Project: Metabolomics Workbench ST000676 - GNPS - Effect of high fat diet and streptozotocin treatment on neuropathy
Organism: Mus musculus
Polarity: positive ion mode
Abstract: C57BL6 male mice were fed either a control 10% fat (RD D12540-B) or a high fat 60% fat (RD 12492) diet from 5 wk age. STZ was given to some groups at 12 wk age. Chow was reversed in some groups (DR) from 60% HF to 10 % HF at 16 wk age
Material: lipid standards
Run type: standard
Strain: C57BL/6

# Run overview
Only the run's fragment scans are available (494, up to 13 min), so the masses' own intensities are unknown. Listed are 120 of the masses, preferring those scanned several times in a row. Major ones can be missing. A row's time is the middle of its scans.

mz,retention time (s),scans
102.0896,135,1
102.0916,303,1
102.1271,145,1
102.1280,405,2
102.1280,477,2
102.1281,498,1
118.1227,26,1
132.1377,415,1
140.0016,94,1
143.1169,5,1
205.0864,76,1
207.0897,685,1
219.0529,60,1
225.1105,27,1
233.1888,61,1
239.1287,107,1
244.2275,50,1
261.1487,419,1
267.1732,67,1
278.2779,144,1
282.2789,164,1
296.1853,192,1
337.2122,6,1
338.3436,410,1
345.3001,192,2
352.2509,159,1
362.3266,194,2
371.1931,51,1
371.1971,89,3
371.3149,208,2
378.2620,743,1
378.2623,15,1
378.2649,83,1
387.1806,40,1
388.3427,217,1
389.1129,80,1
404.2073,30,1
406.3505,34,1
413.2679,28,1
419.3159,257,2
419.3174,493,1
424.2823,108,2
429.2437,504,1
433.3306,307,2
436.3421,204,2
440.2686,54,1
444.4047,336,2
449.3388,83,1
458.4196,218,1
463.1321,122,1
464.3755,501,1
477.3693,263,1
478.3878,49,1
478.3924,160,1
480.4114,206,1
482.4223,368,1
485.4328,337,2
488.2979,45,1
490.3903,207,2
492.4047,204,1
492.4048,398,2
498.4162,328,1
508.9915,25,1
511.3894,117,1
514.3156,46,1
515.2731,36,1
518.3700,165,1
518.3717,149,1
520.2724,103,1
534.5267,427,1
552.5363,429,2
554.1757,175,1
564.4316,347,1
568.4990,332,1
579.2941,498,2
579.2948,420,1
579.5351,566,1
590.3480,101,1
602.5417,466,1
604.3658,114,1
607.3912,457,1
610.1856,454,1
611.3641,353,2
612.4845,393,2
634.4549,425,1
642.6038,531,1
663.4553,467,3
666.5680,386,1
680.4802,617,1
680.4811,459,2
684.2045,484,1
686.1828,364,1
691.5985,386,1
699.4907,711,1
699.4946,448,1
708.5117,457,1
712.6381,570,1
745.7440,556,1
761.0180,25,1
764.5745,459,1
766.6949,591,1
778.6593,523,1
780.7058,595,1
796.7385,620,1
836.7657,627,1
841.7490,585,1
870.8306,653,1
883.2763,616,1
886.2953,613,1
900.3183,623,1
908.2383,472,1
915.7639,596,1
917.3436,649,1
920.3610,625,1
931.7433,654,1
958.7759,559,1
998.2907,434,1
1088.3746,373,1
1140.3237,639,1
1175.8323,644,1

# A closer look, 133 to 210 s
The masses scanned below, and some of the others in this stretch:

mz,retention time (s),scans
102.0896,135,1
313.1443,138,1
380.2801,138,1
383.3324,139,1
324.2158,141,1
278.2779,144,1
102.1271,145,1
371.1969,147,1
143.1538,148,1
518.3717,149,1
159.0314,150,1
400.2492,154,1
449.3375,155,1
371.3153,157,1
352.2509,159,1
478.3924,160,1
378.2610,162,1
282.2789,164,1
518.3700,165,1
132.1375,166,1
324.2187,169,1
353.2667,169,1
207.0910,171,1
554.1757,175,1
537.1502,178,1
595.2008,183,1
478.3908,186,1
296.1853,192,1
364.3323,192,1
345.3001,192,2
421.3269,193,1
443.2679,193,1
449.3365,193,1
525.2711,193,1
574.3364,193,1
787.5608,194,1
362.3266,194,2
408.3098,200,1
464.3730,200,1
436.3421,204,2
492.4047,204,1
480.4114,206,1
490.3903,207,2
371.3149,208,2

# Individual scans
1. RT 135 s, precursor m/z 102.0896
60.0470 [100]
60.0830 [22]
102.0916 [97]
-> Ion formula probably C5H12NO+.

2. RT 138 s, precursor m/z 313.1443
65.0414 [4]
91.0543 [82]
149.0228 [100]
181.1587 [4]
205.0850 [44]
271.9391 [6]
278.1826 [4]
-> [M+H]+ of C19H20O4; probably Benzyl butyl phthalate, CCCCOC(=O)c1ccccc1C(=O)OCc1ccccc1 or a near isomer. Likely class: Benzene and substituted derivatives.
Peaks:
91.0543 = C7H7+
149.0228 = C8H5O3+
205.0850 = C12H13O3+

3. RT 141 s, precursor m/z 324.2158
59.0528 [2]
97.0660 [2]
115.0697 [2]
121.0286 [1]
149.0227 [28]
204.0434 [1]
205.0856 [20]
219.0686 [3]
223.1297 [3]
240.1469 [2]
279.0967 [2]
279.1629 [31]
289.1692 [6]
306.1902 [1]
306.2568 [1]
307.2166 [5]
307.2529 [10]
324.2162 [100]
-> Composition C18H30NO4+; not identified further. This scan alone may not settle the call.

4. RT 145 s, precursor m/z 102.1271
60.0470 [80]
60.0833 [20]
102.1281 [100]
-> Ion formula probably C6H16N+.

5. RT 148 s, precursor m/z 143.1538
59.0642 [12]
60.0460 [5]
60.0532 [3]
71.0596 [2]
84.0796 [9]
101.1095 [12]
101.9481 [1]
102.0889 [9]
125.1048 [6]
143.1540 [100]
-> Ion formula probably C8H19N2+. This ion alone may not settle the call.

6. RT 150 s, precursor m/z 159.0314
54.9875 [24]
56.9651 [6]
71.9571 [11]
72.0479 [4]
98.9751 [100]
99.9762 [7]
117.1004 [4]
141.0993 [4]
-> Reads as inorganic or metal-containing ion.

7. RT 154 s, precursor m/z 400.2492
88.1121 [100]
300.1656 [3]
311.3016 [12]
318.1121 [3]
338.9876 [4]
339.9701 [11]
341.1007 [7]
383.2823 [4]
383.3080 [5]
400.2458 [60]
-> Ion formula probably C22H35NNaO4+. This ion alone may not settle the call.
Peaks:
88.1121 = C5H14N+
400.2458 = precursor

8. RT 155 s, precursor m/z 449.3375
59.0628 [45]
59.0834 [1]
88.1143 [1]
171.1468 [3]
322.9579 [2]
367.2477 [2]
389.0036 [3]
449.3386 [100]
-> Ion formula probably C26H45N2O4+. This ion alone may not settle the call.

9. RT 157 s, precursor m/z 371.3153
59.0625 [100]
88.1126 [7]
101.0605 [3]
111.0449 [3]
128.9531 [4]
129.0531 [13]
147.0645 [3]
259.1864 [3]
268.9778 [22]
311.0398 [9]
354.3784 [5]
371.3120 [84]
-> Ion formula probably C22H43O4+. This scan alone may not settle the call.

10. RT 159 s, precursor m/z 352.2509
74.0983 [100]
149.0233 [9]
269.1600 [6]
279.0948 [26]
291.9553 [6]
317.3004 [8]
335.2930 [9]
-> Composition C20H34NO4+; not identified further. This scan alone may not settle the call.

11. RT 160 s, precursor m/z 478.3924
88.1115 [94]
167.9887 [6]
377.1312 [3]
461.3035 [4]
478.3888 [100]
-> Ion formula probably C29H52NO4+.
Peaks:
88.1115 = C5H14N+
478.3888 = precursor

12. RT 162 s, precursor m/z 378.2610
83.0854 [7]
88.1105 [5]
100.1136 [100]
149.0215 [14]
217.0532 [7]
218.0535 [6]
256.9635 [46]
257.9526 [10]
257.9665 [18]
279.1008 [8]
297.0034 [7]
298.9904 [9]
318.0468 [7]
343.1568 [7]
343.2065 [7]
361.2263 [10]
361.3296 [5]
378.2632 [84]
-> Ion formula probably C22H36NO4+. This scan alone may not settle the call.

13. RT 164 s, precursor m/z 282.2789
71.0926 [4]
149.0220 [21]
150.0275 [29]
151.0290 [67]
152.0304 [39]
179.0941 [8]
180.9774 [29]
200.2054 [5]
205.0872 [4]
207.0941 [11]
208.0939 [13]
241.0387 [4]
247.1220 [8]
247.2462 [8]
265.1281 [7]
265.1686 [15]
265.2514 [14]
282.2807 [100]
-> Composition C18H36NO+; not identified further. This scan alone may not settle the call. Much of the strong signal is not assigned to this ion.

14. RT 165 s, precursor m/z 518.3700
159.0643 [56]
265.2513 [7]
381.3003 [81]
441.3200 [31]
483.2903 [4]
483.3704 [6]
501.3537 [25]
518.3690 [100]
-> Tentatively 2,3-diacetyloxypropyl 12-acetyloxyoctadecanoate, CCCCCCC(CCCCCCCCCCC(=O)OCC(COC(C)=O)OC(C)=O)OC(C)=O or a related isomer (C27H48O8, [M+NH4]+).
Peaks:
159.0643 = C7H11O4+
265.2513 = C18H33O+
381.3003 = C23H41O4+
441.3200 = C25H45O6+ (loss of C2H7NO2)
518.3690 = precursor
Possible structures for C27H48O8 [M+NH4]+ (probability):
2,3-diacetyloxypropyl 12-acetyloxyoctadecanoate, CCCCCCC(CCCCCCCCCCC(=O)OCC(COC(C)=O)OC(C)=O)OC(C)=O (39%)
1,3-diacetyloxypropan-2-yl 12-acetyloxyoctadecanoate, CCCCCCC(CCCCCCCCCCC(=O)OC(COC(C)=O)COC(C)=O)OC(C)=O (7%)
2,3-diacetyloxypropyl 10-acetyloxyoctadecanoate, CCCCCCCCC(CCCCCCCCC(=O)OCC(COC(C)=O)OC(C)=O)OC(C)=O (4%)
something else (50%)

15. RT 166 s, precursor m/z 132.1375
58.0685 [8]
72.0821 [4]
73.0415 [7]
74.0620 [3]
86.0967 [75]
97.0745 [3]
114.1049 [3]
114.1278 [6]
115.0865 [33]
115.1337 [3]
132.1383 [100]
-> C7H18NO+; most likely C7H17NO as [M+H]+. No structure assigned. Likely class: Organonitrogen compounds.
Peaks:
72.0821 = C4H10N+ (loss of C3H8O)
86.0967 = C5H12N+ (loss of C2H6O)
114.1278 = C7H16N+ (loss of H2O)
132.1383 = precursor

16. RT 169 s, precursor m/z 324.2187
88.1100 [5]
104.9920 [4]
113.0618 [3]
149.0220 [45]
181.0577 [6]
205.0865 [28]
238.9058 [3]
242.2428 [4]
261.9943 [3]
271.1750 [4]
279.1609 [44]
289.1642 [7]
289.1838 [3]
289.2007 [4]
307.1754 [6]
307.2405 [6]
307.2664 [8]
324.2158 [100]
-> Ion formula probably C18H30NO4+. This scan alone may not settle the call.
Peaks:
149.0220 = C8H5O3+
279.1609 = C16H23O4+ (loss of C2H7N)
324.2158 = precursor

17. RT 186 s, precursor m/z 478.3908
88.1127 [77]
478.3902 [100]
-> Ion formula probably C29H52NO4+. Likely class: Steroids and steroid derivatives.
Peaks:
88.1127 = C5H14N+
478.3902 = precursor

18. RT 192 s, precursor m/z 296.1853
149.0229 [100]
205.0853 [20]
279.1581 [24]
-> Tentatively Dibutyl phthalate, CCCCOC(=O)c1ccccc1C(=O)OCCCC or a related isomer (C16H22O4, [M+NH4]+). Likely class: Benzene and substituted derivatives.
Peaks:
149.0229 = C8H5O3+
279.1581 = C16H23O4+ (loss of NH3)

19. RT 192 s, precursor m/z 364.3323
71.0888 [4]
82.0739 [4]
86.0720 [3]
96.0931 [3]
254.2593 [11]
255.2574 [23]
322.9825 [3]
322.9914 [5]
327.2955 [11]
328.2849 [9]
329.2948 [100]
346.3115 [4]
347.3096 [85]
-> Ion formula probably C22H42N3O+. This ion alone may not settle the call.
Peaks:
254.2593 = C15H32N3+
329.2948 = C22H37N2+ (loss of H2O + NH3)

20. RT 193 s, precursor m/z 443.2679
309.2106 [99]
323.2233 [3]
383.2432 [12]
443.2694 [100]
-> Tentative formulas, best first: C20H45O6P2+, score 0.13. Mass differences fit C2H4O2 to 383.2432.

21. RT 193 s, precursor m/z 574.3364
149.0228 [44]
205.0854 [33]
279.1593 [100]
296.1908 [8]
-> Appears at about the same time as scan 18, and the two masses fit one molecule, C16H22O4, as [M+NH4]+ there and [2M+NH4]+ here. [2M+NH4]+ of C16H22O4; probably Dibutyl phthalate, CCCCOC(=O)c1ccccc1C(=O)OCCCC or a near isomer. Likely class: Benzene and substituted derivatives. This ion alone may not settle the call.
Peaks:
149.0228 = C8H5O3+
205.0854 = C12H13O3+
279.1593 = C16H23O4+

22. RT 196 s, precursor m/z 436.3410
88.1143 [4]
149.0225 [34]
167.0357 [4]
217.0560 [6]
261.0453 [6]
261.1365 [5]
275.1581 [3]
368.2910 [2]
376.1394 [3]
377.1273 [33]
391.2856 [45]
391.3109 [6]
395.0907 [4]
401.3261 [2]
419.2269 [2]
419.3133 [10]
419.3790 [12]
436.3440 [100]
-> C26H46NO4+; most likely C26H42O4 as [M+NH4]+. No structure assigned. This scan alone may not settle the call.
Peaks:
149.0225 = C8H5O3+
391.2856 = C24H39O4+ (loss of C2H7N)
419.3133 = C26H43O4+ (loss of NH3)
436.3440 = precursor

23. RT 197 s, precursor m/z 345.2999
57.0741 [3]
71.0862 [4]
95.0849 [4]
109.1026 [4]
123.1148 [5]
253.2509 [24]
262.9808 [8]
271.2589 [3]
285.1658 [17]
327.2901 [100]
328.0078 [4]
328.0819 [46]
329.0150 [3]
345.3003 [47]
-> Tentatively the lipid MG 17:0 (C20H40O4, [M+H]+).
Peaks:
71.0862 = C5H11+
253.2509 = C17H33O+ (loss of C3H8O3)
327.2901 = C20H39O3+ (loss of H2O)
345.3003 = precursor

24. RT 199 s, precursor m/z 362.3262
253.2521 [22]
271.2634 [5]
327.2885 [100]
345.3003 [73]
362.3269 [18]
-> Comes out with scan 23, and together they fit one molecule, C20H40O4, as [M+H]+ there and [M+NH4]+ here. Probably MG 17:0, C20H40O4, as [M+NH4]+.
Peaks:
253.2521 = C17H33O+
271.2634 = C17H35O2+ (loss of C3H9NO2)
327.2885 = C20H39O3+ (loss of H2O + NH3)
345.3003 = C20H41O4+ (loss of NH3)
362.3269 = precursor

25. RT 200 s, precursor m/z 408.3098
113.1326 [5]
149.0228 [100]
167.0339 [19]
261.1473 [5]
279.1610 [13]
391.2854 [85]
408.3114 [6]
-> C24H42NO4+; most likely C24H38O4 as [M+NH4]+. No structure assigned.
Peaks:
113.1326 = C8H17+
149.0228 = C8H5O3+
167.0339 = C8H7O4+
279.1610 = C16H23O4+
391.2854 = C24H39O4+ (loss of NH3)
408.3114 = precursor

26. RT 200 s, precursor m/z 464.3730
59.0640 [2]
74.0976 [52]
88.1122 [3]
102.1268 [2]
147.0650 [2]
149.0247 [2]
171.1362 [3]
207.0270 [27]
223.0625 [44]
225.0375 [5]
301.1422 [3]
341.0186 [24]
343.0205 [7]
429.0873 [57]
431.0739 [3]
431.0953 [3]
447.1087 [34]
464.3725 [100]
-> Reads as siloxane background ion.

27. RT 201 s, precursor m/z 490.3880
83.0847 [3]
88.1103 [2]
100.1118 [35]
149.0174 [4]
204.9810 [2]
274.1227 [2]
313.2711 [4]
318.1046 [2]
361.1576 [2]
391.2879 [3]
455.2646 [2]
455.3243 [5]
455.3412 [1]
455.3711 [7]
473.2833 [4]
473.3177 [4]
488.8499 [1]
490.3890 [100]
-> Ion formula probably C30H52NO4+. This scan alone may not settle the call.
Peaks:
83.0847 = C6H11+
88.1103 = C5H14N+
100.1118 = C6H14N+
313.2711 = C19H37O3+
490.3890 = precursor

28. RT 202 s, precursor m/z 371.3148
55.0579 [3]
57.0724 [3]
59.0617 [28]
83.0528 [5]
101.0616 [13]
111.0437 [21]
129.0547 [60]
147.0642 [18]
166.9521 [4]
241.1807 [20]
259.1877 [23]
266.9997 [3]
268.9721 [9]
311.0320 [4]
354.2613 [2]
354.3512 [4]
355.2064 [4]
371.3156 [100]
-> C22H43O4+; most likely C22H42O4 as [M+H]+. No structure assigned. Likely class: Fatty Acyls. This scan alone may not settle the call.
Peaks:
111.0437 = C6H7O2+
129.0547 = C6H9O3+
147.0642 = C6H11O4+
241.1807 = C14H25O3+
259.1877 = C14H27O4+
371.3156 = precursor

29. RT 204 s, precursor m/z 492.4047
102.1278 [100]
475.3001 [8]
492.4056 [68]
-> Ion formula probably C30H54NO4+.

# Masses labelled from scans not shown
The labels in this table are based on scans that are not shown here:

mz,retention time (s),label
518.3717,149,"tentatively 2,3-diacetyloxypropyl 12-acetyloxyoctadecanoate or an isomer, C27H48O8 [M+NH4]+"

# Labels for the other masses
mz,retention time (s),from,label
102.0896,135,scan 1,tentatively C5H12NO+
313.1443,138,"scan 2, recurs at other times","likely Benzyl butyl phthalate or an isomer, C19H20O4 [M+H]+, usually a lab contaminant (perhaps background, or a peak's tail)"
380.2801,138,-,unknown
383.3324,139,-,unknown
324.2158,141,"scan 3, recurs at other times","probably C18H30NO4+ (perhaps background, or a peak's tail)"
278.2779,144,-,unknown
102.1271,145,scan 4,tentatively C6H16N+
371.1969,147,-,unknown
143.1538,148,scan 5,tentatively C8H19N2+
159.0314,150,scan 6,probably an inorganic or metal-containing ion
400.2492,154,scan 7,tentatively C22H35NNaO4+
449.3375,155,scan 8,tentatively C26H45N2O4+
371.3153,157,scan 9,tentatively C22H43O4+
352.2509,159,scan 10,probably C20H34NO4+
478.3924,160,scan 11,tentatively C29H52NO4+
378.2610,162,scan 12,tentatively C22H36NO4+
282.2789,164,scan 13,probably C18H36NO+ (the spectrum may be mixed)
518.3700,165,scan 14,"tentatively 2,3-diacetyloxypropyl 12-acetyloxyoctadecanoate or an isomer, C27H48O8 [M+NH4]+"
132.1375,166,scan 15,probably C7H17NO [M+H]+
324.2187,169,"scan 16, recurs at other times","tentatively C18H30NO4+ (perhaps background, or a peak's tail)"
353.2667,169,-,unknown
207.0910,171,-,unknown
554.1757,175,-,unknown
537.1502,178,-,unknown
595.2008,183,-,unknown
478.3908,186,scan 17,tentatively C29H52NO4+
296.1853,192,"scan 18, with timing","probably [M+NH4]+ of the molecule that gives 574.3364 (likely Dibutyl phthalate or an isomer), usually a lab contaminant"
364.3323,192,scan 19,tentatively C22H42N3O+
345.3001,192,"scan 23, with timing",probably [M+H]+ of the molecule that gives 362.3266 (likely MG 17:0)
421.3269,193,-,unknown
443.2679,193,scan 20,unknown
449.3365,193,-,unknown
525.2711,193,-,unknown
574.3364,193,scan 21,"likely Dibutyl phthalate or an isomer, C16H22O4 [2M+NH4]+, usually a lab contaminant"
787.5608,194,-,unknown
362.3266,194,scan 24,"likely MG 17:0, C20H40O4 [M+NH4]+"
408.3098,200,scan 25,probably C24H38O4 [M+NH4]+
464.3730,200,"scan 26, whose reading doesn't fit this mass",unknown
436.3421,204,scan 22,probably C26H42O4 [M+NH4]+
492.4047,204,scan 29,tentatively C30H54NO4+
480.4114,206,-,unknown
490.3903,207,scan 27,tentatively C30H52NO4+
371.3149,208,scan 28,probably C22H42O4 [M+H]+

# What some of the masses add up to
- At 193 s, 2 masses probably come from one molecule, likely Dibutyl phthalate or an isomer (C16H22O4), usually a lab contaminant: 574.3364 [2M+NH4]+ and 296.1853 [M+NH4]+.
- At 194 s, 2 masses probably come from one molecule, likely MG 17:0 (C20H40O4): 362.3266 [M+NH4]+ and 345.3001 [M+H]+.